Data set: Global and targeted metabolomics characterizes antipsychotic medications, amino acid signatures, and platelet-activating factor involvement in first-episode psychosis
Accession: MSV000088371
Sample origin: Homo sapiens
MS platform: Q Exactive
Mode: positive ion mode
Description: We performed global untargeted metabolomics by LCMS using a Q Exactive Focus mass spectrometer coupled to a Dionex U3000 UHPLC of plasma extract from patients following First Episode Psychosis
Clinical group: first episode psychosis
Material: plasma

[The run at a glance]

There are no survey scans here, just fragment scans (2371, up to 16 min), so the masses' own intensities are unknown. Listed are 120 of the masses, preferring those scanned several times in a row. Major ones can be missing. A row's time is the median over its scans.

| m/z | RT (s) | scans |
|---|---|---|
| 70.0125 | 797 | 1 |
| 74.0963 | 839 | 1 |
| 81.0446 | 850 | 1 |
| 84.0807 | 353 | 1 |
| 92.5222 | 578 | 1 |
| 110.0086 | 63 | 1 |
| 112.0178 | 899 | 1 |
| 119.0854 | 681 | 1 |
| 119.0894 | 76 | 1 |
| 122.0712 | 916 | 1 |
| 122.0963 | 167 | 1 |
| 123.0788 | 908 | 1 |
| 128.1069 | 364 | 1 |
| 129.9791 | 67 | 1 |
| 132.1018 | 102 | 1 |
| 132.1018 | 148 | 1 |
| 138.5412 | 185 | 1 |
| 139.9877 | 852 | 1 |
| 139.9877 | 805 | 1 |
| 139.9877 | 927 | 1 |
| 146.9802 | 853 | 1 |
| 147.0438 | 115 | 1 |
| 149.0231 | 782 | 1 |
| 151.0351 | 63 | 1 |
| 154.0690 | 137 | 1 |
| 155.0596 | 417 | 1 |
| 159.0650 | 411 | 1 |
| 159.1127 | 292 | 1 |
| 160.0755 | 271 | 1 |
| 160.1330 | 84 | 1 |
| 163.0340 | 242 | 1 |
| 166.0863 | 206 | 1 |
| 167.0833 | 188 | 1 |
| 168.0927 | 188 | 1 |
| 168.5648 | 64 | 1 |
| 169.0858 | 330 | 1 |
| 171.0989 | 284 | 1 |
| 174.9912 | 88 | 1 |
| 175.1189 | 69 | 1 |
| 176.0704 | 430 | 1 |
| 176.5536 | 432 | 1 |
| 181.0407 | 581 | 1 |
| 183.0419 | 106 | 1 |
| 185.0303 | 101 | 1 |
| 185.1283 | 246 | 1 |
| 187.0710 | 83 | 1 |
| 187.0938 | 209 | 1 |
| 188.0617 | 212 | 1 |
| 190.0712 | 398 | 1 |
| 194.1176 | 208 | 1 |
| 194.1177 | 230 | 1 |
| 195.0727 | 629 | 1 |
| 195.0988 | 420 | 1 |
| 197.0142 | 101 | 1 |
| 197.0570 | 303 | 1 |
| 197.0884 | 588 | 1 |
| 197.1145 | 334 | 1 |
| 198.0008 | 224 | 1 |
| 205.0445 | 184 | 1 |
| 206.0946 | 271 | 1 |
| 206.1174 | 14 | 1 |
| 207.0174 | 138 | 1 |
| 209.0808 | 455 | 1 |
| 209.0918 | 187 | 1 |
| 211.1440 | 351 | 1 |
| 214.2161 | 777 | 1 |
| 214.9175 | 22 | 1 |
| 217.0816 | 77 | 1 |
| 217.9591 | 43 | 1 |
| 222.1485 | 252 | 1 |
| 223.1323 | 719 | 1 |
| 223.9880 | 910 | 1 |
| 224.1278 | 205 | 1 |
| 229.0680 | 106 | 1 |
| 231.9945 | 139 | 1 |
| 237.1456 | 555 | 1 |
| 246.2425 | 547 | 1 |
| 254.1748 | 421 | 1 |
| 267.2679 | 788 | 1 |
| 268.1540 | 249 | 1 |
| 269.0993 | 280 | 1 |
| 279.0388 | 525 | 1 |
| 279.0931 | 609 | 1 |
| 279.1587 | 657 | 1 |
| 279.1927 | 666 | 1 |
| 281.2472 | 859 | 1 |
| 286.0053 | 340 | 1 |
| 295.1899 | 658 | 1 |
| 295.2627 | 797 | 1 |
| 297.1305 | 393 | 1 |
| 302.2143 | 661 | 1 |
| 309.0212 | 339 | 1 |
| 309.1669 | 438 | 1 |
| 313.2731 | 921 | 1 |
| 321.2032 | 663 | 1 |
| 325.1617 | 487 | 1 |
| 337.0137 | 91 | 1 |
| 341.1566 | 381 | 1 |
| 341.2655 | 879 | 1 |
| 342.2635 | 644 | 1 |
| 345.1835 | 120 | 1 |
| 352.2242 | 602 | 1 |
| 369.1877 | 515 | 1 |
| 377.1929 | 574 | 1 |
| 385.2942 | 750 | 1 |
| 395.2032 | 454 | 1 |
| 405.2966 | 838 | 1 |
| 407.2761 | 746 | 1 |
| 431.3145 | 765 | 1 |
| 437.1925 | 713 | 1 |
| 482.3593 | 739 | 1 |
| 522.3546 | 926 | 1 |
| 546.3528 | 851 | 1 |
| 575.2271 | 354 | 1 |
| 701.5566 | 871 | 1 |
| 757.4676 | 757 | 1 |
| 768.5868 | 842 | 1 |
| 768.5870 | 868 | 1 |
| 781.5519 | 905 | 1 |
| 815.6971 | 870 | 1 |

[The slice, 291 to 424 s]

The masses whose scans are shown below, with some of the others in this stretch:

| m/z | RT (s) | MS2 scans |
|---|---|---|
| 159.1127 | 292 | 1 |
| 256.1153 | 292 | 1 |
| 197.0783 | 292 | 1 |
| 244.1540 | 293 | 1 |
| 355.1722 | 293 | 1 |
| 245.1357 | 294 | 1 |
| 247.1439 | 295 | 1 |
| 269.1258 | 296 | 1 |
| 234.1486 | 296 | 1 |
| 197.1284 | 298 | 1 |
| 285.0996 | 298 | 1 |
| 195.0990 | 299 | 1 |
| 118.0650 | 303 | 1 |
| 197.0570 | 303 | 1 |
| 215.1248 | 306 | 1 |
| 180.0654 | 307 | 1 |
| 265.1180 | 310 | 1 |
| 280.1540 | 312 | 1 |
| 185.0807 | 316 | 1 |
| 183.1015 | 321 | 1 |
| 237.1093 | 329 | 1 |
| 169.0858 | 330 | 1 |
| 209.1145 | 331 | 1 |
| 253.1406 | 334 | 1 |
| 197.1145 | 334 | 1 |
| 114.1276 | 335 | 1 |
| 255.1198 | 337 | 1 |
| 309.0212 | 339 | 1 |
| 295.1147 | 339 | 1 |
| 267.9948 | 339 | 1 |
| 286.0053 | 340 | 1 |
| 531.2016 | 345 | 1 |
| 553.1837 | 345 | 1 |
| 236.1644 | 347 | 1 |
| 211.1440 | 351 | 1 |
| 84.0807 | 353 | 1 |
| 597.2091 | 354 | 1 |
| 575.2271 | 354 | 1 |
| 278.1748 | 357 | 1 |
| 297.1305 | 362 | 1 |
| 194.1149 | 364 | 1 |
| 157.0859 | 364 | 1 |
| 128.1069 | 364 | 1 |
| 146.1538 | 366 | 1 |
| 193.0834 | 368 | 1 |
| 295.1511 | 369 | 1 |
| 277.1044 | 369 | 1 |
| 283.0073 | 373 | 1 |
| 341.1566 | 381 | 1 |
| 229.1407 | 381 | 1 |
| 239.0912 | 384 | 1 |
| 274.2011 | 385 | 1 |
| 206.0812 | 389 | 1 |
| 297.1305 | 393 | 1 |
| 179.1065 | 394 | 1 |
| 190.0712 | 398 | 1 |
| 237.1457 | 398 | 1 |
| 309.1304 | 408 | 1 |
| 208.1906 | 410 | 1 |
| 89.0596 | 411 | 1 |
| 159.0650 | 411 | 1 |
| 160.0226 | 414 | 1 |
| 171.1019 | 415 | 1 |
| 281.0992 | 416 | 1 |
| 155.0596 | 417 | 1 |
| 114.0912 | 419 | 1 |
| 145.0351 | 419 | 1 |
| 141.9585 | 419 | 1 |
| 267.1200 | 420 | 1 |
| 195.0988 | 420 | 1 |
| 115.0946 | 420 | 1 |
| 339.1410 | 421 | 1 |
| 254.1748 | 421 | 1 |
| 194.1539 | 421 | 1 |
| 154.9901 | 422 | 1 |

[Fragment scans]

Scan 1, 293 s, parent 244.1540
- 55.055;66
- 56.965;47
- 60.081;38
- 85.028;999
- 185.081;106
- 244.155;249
Level 3: CAR 5:1 | C12H21NO4 | [M+H]+.
Peaks:
- 55.055 C4H7+ (C8H15NO4 lost)
- 85.028 C4H5O2+ (C8H17NO2 lost)
- 185.081 C9H13O4+ (C3H9N lost)
- 244.155 C12H22NO4+ (precursor)

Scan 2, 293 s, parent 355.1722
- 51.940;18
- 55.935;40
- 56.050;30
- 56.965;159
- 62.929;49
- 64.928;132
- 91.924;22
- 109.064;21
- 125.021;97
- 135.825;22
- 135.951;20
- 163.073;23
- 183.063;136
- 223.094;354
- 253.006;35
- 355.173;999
Likely formula C16H28O7 ([M+Na]+, ion C16H28NaO7+).
Peaks:
- 109.064 C7H9O+
- 125.021 C4H6NaO3+
- 163.073 C8H12NaO2+ (C8H16O5 lost)
- 183.063 C7H12NaO4+ (C9H16O3 lost)
- 223.094 C10H16NaO4+ (C6H12O3 lost)
- 355.173 C16H28NaO7+ (precursor)

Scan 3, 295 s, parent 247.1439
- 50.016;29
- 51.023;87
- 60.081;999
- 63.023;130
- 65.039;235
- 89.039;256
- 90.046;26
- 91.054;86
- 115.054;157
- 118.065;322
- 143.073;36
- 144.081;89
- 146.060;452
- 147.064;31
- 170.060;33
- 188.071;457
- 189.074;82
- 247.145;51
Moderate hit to Hypaphorine, C[N+](C)(C)C(Cc1c[nH]c2ccccc12)C(=O)O; C14H19N2O2 as [M]+. The formula is firmer than the structure.
Peaks:
- 60.081 C3H10N+ (C11H9NO2 lost)
- 63.023 C5H3+ (C9H16N2O2 lost)
- 65.039 C5H5+ (C9H14N2O2 lost)
- 89.039 C7H5+ (C7H14N2O2 lost)
- 91.054 C7H7+ (C7H12N2O2 lost)
- 115.054 C9H7+ (C5H12N2O2 lost)
- 118.065 C8H8N+ (C6H11NO2 lost)
- 144.081 C10H10N+ (C4H9NO2 lost)
- 146.060 C9H8NO+ (C5H11NO lost)
- 170.060 C11H8NO+
- 188.071 C11H10NO2+ (C3H9N lost)
- 247.145 C14H19N2O2+ (precursor)

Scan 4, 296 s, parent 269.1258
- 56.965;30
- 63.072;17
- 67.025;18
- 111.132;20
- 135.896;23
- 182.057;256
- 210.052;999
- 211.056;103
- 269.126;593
[M+Na]+ of C14H18N2O2, probably Hypaphorine, C[N+](C)(C)C(Cc1c[nH]c2ccccc12)C(=O)O.
Ranked candidates:
- 81% Hypaphorine, C[N+](C)(C)C(Cc1c[nH]c2ccccc12)C(=O)O as [M+Na]+
- 7% 3-(1H-indol-3-yl)-2-(propylamino)propanoic acid, CCCNC(Cc1c[nH]c2ccccc12)C(=O)O as [M+Na]+
- 12% none of these
Peaks:
- 182.057 C10H9NNaO+ (C4H9NO lost)
- 210.052 C11H9NNaO2+ (C3H9N lost)
- 269.126 C14H18N2NaO2+ (precursor)

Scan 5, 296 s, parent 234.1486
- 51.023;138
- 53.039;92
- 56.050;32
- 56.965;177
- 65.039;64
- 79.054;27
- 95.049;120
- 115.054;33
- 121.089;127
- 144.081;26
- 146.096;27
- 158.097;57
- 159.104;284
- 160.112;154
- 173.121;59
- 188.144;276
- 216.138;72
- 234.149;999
The ion is C14H20NO2+.
Peaks:
- 51.023 C4H3+ (C10H17NO2 lost)
- 53.039 C4H5+ (C10H15NO2 lost)
- 56.050 C3H6N+ (C11H14O2 lost)
- 65.039 C5H5+ (C9H15NO2 lost)
- 79.054 C6H7+ (C8H13NO2 lost)
- 95.049 C6H7O+ (C8H13NO lost)
- 115.054 C9H7+ (C5H13NO2 lost)
- 121.089 C8H11N+•
- 144.081 C10H10N+ (C4H10O2 lost)
- 146.096 C10H12N+ (C4H8O2 lost)
- 158.097 C11H12N+ (C3H8O2 lost)
- 159.104 C11H13N+•
- 160.112 C11H14N+ (C3H6O2 lost)
- 173.121 C12H15N+•
- 188.144 C13H18N+ (CH2O2 lost)
- 216.138 C14H18NO+ (H2O lost)
- 234.149 C14H20NO2+ (precursor)

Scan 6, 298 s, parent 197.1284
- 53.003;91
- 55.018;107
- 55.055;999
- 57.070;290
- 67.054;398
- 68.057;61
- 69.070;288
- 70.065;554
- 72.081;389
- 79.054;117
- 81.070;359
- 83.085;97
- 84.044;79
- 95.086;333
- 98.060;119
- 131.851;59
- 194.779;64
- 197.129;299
The ion is C10H17N2O2+.
Peaks:
- 53.003 C3HO+ (C7H16N2O lost)
- 55.018 C3H3O+ (C7H14N2O lost)
- 55.055 C4H7+ (C6H10N2O2 lost)
- 57.070 C4H9+ (C6H8N2O2 lost)
- 67.054 C5H7+ (C5H10N2O2 lost)
- 69.070 C5H9+ (C5H8N2O2 lost)
- 70.065 C4H8N+ (C6H9NO2 lost)
- 72.081 C4H10N+ (C6H7NO2 lost)
- 79.054 C6H7+ (C4H10N2O2 lost)
- 81.070 C6H9+ (C4H8N2O2 lost)
- 83.085 C6H11+ (C4H6N2O2 lost)
- 84.044 C4H6NO+ (C6H11NO lost)
- 95.086 C7H11+ (C3H6N2O2 lost)
- 98.060 C5H8NO+ (C5H9NO lost)
- 197.129 C10H17N2O2+ (precursor)

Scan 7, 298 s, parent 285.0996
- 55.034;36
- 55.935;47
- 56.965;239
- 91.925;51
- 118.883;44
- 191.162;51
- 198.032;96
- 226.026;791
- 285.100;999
Elutes with scan 4, and the two masses fit one molecule, C14H18N2O2, as [M+Na]+ there and [M+K]+ here. That would make the ion C14H18KN2O2+.
Peaks:
- 198.032 C10H9KNO+ (C4H9NO lost)
- 226.026 C11H9KNO2+ (C3H9N lost)
- 285.100 C14H18KN2O2+ (precursor)

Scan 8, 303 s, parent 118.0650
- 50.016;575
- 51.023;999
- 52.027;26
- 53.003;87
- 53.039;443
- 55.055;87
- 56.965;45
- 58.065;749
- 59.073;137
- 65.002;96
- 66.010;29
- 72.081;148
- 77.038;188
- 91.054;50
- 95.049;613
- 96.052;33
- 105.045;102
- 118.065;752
The ion is C8H8N+.
Peaks:
- 50.016 C4H2+•
- 51.023 C4H3+ (C4H5N lost)
- 53.039 C4H5+ (C4H3N lost)
- 77.038 C6H5+ (C2H3N lost)
- 91.054 C7H7+ (HCN lost)
- 118.065 C8H8N+ (precursor)

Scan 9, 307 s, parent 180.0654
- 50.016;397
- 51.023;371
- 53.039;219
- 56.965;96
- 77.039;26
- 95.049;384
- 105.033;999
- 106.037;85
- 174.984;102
The ion is C9H10NO3+.
Peaks:
- 50.016 C4H2+•
- 51.023 C4H3+ (C5H7NO3 lost)
- 53.039 C4H5+ (C5H5NO3 lost)
- 95.049 C6H7O+ (C3H3NO2 lost)
- 105.033 C7H5O+ (C2H5NO2 lost)

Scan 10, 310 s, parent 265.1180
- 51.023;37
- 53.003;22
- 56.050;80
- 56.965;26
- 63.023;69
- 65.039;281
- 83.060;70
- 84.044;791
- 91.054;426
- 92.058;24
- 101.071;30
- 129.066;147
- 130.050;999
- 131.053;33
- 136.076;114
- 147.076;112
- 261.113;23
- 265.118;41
Neutral formula C13H16N2O4 ([M+H]+); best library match Phenylacetylglutamine, SMILES NC(=O)CCC(NC(=O)Cc1ccccc1)C(=O)O.
Peaks:
- 56.050 C3H6N+
- 83.060 C4H7N2+ (C9H10O4 lost)
- 84.044 C4H6NO+ (C9H11NO3 lost)
- 91.054 C7H7+ benzyl/tropylium
- 101.071 C4H9N2O+ (C9H8O3 lost)
- 129.066 C5H9N2O2+ (C8H8O2 lost)
- 130.050 C5H8NO3+ (C8H9NO lost)
- 136.076 C8H10NO+ (C5H7NO3 lost)
- 147.076 C5H11N2O3+ (C8H6O lost)
- 265.118 C13H17N2O4+ (precursor)

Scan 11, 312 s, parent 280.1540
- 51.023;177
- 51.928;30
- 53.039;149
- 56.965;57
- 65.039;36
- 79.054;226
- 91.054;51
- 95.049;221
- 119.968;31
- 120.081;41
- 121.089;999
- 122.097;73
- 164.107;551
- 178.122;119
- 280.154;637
The ion is C15H22NO4+.
Peaks:
- 51.023 C4H3+
- 53.039 C4H5+
- 79.054 C6H7+
- 91.054 C7H7+ (C8H15NO4 lost)
- 95.049 C6H7O+ (C9H15NO3 lost)
- 120.081 C8H10N+ (C7H12O4 lost)
- 121.089 C8H11N+•
- 122.097 C8H12N+ (C7H10O4 lost)
- 164.107 C10H14NO+ (C5H8O3 lost)
- 178.122 C11H16NO+ (C4H6O3 lost)
- 280.154 C15H22NO4+ (precursor)

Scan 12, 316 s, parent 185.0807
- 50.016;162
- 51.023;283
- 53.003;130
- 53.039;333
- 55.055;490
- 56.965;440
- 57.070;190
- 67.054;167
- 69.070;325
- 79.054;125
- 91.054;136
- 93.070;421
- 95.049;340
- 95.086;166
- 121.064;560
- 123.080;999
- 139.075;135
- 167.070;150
Likely formula C9H12O4 ([M+H]+, ion C9H13O4+).
Peaks:
- 50.016 C4H2+•
- 51.023 C4H3+ (C5H10O4 lost)
- 53.003 C3HO+ (C6H12O3 lost)
- 53.039 C4H5+ (C5H8O4 lost)
- 55.055 C4H7+ (C5H6O4 lost)
- 57.070 C4H9+ (C5H4O4 lost)
- 67.054 C5H7+ (C4H6O4 lost)
- 69.070 C5H9+ (C4H4O4 lost)
- 79.054 C6H7+ (C3H6O4 lost)
- 91.054 C7H7+ (C2H6O4 lost)
- 93.070 C7H9+ (C2H4O4 lost)
- 95.049 C6H7O+ (C3H6O3 lost)
- 95.086 C7H11+ (C2H2O4 lost)
- 121.064 C8H9O+ (CH2O2 + H2O lost)
- 123.080 C8H11O+ (CH2O3 lost)
- 139.075 C8H11O2+ (CH2O2 lost)
- 167.070 C9H11O3+ (H2O lost)

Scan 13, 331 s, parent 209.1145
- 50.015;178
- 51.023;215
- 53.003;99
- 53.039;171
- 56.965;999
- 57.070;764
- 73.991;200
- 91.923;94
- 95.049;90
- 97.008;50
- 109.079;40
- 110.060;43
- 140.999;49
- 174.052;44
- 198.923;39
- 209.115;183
Fragments with one fitting formula: 57.070 C4H9+, 53.039 C4H5+. No formula scored well. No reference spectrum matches.

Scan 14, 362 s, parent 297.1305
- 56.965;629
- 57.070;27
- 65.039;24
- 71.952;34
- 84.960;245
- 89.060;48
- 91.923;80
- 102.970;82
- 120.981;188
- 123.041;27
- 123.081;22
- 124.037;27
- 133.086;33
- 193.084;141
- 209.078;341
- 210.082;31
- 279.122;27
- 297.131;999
Fragments with one fitting formula: 133.086 C6H13O3+, 89.060 C4H9O2+. No formula scored well. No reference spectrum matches.

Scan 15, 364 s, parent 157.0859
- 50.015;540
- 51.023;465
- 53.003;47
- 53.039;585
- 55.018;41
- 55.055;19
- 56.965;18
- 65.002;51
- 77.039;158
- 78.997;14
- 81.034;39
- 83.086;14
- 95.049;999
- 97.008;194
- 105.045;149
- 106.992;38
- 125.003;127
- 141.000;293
The ion is C8H13O3+.
Peaks:
- 50.015 C4H2+•
- 51.023 C4H3+ (C4H10O3 lost)
- 53.003 C3HO+ (C5H12O2 lost)
- 53.039 C4H5+ (C4H8O3 lost)
- 55.018 C3H3O+ (C5H10O2 lost)
- 65.002 C4HO+
- 77.039 C6H5+
- 95.049 C6H7O+ (C2H6O2 lost)

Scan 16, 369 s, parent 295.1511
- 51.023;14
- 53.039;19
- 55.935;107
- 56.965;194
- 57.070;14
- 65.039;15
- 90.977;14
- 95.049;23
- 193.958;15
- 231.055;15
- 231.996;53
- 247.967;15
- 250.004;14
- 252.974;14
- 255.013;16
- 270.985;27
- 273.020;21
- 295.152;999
Fragments with one fitting formula: 95.049 C6H7O+, 65.039 C5H5+, 57.070 C4H9+, 53.039 C4H5+, 51.023 C4H3+. No formula scored well. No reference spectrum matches.

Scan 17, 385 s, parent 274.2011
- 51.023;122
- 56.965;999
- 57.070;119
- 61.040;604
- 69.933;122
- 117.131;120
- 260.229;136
Fragments with one fitting formula: 57.070 C4H9+, 51.023 C4H3+. No formula scored well. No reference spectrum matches.

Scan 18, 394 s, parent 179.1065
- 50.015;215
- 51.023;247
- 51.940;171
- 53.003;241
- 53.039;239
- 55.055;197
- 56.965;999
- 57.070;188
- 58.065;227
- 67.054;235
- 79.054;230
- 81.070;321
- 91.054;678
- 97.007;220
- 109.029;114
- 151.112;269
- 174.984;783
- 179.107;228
The ion is C11H15O2+.
Peaks:
- 50.015 C4H2+•
- 51.023 C4H3+ (C7H12O2 lost)
- 53.003 C3HO+ (C8H14O lost)
- 53.039 C4H5+ (C7H10O2 lost)
- 55.055 C4H7+ (C7H8O2 lost)
- 57.070 C4H9+ (C7H6O2 lost)
- 67.054 C5H7+ (C6H8O2 lost)
- 79.054 C6H7+ (C5H8O2 lost)
- 81.070 C6H9+ (C5H6O2 lost)
- 91.054 C7H7+ (C4H8O2 lost)
- 109.029 C6H5O2+ (C5H10 lost)
- 151.112 C10H15O+ (CO lost)
- 179.107 C11H15O2+ (precursor)

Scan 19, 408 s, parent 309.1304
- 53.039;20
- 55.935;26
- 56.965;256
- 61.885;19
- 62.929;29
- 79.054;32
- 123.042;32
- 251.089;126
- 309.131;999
Tentative composition C14H22NaO6+.

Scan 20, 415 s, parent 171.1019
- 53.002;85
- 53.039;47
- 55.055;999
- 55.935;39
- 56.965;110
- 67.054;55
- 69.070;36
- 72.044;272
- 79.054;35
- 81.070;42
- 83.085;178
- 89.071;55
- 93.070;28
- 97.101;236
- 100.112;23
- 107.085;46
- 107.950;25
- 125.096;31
Tentative composition C9H15O3+.
Peaks:
- 53.002 C3HO+ (C6H14O2 lost)
- 53.039 C4H5+ (C5H10O3 lost)
- 55.055 C4H7+ (C5H8O3 lost)
- 67.054 C5H7+ (C4H8O3 lost)
- 81.070 C6H9+ (C3H6O3 lost)
- 83.085 C6H11+ (C3H4O3 lost)
- 97.101 C7H13+ (C2H2O3 lost)
- 107.085 C8H11+ (CH2O2 + H2O lost)

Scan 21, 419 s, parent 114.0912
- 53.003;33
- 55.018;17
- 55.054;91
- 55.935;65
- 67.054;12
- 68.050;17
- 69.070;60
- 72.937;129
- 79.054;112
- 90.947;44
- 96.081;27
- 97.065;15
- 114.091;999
The ion is C6H12NO+.
Peaks:
- 53.003 C3HO+
- 55.018 C3H3O+ (C3H9N lost)
- 55.054 C4H7+ (C2H5NO lost)
- 67.054 C5H7+ (CH5NO lost)
- 68.050 C4H6N+ (C2H6O lost)
- 69.070 C5H9+ (CH3NO lost)
- 79.054 C6H7+ (H2O + NH3 lost)
- 96.081 C6H10N+ (H2O lost)
- 97.065 C6H9O+ (NH3 lost)
- 114.091 C6H12NO+ (precursor)

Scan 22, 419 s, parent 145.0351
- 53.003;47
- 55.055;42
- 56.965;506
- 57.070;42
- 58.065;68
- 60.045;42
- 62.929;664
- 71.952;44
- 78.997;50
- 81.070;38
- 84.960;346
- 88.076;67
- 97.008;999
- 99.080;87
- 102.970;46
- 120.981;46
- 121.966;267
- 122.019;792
No formula scored well. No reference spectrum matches.

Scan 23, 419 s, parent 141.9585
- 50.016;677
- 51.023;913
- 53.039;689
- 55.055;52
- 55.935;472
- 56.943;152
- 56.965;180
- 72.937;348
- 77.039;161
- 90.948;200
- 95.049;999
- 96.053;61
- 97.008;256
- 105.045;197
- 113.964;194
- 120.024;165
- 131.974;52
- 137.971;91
Likely iron adduct ion: FeC3H4NO2+.

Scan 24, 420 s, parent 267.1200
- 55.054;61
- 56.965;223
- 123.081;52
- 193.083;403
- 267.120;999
Tentative composition C12H20NaO5+.
Ranked candidates for C12H20O5 [M+Na]+:
- 12% diethyl 2-ethyl-2-hydroxy-4-methylidenepentanedioate, C=C(CC(O)(CC)C(=O)OCC)C(=O)OCC
- 88% none of these
Peaks:
- 55.054 C4H7+
- 123.081 C8H11O+ (C4H9NaO4 lost)
- 193.083 C9H14NaO3+ (C3H6O2 lost)
- 267.120 C12H20NaO5+ (precursor)

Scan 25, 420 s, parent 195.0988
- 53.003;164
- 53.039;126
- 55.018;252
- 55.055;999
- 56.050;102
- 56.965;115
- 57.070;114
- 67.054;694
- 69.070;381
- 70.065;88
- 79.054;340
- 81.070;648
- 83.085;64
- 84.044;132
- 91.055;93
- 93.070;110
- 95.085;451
Tentative composition C9H16NaO3+.
Ranked candidates for C9H16O3 [M+Na]+:
- 8% FA 9:1+1O, O=CCCCCCCCC(=O)O
- 3% 8-oxo-nonanoic acid, CC(=O)CCCCCCC(=O)O
- 89% none of these
Peaks:
- 53.003 C3HO+
- 53.039 C4H5+ (C5H11NaO3 lost)
- 55.018 C3H3O+ (C6H13NaO2 lost)
- 55.055 C4H7+ (C5H9NaO3 lost)
- 57.070 C4H9+ (C5H7NaO3 lost)
- 67.054 C5H7+ (C4H9NaO3 lost)
- 69.070 C5H9+ (C4H7NaO3 lost)
- 79.054 C6H7+
- 81.070 C6H9+ (C3H7NaO3 lost)
- 83.085 C6H11+ (C3H5NaO3 lost)
- 91.055 C7H7+
- 93.070 C7H9+
- 95.085 C7H11+ (C2H5NaO3 lost)

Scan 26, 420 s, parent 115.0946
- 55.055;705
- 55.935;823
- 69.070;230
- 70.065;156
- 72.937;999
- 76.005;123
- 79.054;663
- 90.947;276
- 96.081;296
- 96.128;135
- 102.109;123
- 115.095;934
The ion is C6H12NO+. The selected precursor is its M+1 isotope peak.

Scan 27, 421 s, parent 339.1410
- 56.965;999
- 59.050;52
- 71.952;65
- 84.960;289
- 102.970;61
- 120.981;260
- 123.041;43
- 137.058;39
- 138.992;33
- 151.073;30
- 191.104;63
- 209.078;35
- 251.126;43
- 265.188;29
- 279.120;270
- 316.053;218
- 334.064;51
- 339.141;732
Precursor loses C2H4O2 to 279.120. Fragments with one fitting formula: 59.050 C3H7O+. No formula scored well. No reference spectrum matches.

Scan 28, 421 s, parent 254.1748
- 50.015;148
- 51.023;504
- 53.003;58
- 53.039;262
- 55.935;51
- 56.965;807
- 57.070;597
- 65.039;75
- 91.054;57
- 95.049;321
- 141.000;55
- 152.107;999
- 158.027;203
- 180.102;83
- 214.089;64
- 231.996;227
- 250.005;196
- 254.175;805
Fragments with one fitting formula: 152.107 C9H14NO+, 95.049 C6H7O+, 91.054 C7H7+, 65.039 C5H5+, 57.070 C4H9+, 53.039 C4H5+, 51.023 C4H3+. No formula scored well. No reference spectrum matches.

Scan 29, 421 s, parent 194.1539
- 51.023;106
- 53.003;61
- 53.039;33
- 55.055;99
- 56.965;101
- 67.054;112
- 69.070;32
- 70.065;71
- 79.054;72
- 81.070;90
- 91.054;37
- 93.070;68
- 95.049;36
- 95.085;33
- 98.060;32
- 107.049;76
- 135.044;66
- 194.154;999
Tentative composition C12H20NO+.
Peaks:
- 51.023 C4H3+ (C8H17NO lost)
- 53.003 C3HO+ (C9H19N lost)
- 53.039 C4H5+ (C8H15NO lost)
- 55.055 C4H7+ (C8H13NO lost)
- 67.054 C5H7+ (C7H13NO lost)
- 69.070 C5H9+ (C7H11NO lost)
- 70.065 C4H8N+ (C8H12O lost)
- 79.054 C6H7+ (C6H13NO lost)
- 81.070 C6H9+ (C6H11NO lost)
- 91.054 C7H7+ (C5H13NO lost)
- 93.070 C7H9+ (C5H11NO lost)
- 95.049 C6H7O+ (C6H13N lost)
- 95.085 C7H11+ (C5H9NO lost)
- 98.060 C5H8NO+ (C7H12 lost)
- 107.049 C7H7O+ (C5H13N lost)
- 194.154 C12H20NO+ (precursor)

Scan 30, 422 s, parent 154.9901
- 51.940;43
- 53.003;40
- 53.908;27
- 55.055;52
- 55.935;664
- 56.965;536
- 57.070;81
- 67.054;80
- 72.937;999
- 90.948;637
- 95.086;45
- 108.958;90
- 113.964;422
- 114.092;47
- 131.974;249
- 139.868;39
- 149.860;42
Likely inorganic or metal-containing ion.

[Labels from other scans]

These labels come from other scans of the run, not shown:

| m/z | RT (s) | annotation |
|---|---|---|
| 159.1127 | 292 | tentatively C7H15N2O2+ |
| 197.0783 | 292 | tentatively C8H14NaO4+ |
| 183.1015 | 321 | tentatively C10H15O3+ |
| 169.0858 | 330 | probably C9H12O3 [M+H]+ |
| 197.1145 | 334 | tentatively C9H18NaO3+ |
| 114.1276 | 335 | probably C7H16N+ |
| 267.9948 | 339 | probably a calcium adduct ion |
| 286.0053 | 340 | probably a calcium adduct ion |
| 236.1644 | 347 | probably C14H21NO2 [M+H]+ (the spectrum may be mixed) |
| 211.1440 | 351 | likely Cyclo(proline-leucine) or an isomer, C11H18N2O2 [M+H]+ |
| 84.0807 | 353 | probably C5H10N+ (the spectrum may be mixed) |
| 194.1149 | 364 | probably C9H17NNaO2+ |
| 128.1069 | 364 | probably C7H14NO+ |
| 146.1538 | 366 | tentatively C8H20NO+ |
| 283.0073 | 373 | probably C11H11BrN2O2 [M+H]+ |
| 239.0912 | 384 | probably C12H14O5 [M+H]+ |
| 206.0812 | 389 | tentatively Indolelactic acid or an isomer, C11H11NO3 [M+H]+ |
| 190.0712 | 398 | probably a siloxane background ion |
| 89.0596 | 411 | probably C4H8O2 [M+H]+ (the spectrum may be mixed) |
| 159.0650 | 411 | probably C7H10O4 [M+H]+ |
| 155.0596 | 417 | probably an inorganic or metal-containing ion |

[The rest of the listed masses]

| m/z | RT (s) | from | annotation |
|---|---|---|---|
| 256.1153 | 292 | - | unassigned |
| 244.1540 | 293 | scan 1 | CAR 5:1, C12H21NO4 [M+H]+ |
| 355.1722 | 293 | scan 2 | probably C16H28O7 [M+Na]+ |
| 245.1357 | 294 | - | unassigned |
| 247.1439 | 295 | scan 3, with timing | tentatively Hypaphorine or an isomer, C14H19N2O2 [M]+, though it may just be [M+H]+ of the molecule that gives 269.1258 (likely Hypaphorine) |
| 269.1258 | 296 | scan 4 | likely Hypaphorine, C14H18N2O2 [M+Na]+ |
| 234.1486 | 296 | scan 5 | C14H20NO2+ |
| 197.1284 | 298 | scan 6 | C10H17N2O2+ |
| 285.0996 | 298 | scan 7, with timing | probably [M+K]+ of the molecule that gives 269.1258 (likely Hypaphorine) |
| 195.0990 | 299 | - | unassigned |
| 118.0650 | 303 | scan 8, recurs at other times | C8H8N+ (perhaps background, or a peak's tail) |
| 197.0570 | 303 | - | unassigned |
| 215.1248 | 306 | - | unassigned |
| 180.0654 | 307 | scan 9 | C9H10NO3+ |
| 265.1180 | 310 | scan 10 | putatively Phenylacetylglutamine, C13H16N2O4 [M+H]+ |
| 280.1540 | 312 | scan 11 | C15H22NO4+ |
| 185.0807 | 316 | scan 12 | probably C9H12O4 [M+H]+ |
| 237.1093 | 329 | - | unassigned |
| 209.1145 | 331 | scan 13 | unassigned |
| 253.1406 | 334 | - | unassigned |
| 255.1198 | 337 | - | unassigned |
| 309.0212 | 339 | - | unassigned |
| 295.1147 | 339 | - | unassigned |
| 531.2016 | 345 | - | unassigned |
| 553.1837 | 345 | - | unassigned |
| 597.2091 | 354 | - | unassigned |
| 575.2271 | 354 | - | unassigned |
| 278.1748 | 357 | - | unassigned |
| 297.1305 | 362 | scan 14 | unassigned |
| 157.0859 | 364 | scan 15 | C8H13O3+ |
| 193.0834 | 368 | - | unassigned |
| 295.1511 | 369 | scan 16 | unassigned |
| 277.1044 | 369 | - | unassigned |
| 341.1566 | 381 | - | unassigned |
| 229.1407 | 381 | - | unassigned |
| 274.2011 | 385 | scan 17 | unassigned |
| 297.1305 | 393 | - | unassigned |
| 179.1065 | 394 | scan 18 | C11H15O2+ |
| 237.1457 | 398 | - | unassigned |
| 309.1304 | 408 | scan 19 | tentatively C14H22NaO6+ |
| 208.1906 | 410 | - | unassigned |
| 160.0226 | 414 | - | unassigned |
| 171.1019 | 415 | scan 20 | tentatively C9H15O3+ |
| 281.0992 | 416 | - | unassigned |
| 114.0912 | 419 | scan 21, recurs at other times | C6H12NO+ (perhaps background, or a peak's tail) |
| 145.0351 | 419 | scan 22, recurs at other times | unassigned (perhaps background, or a peak's tail) |
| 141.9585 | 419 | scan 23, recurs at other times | probably an iron adduct ion (perhaps background, or a peak's tail) |
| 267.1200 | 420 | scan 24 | tentatively C12H20NaO5+ |
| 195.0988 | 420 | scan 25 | tentatively C9H16NaO3+ |
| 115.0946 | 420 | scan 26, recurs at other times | perhaps an isotope peak of C6H12NO+ (perhaps background, or a peak's tail) |
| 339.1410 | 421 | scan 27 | unassigned |
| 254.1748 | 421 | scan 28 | unassigned |
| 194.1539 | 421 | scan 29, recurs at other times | tentatively C12H20NO+ (perhaps background, or a peak's tail) |
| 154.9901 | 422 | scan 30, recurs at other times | probably an inorganic or metal-containing ion (perhaps background, or a peak's tail) |

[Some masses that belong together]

- At 296 s, 2 masses probably come from one molecule, likely Hypaphorine (C14H18N2O2): 269.1258 [M+Na]+ and 285.0996 [M+K]+.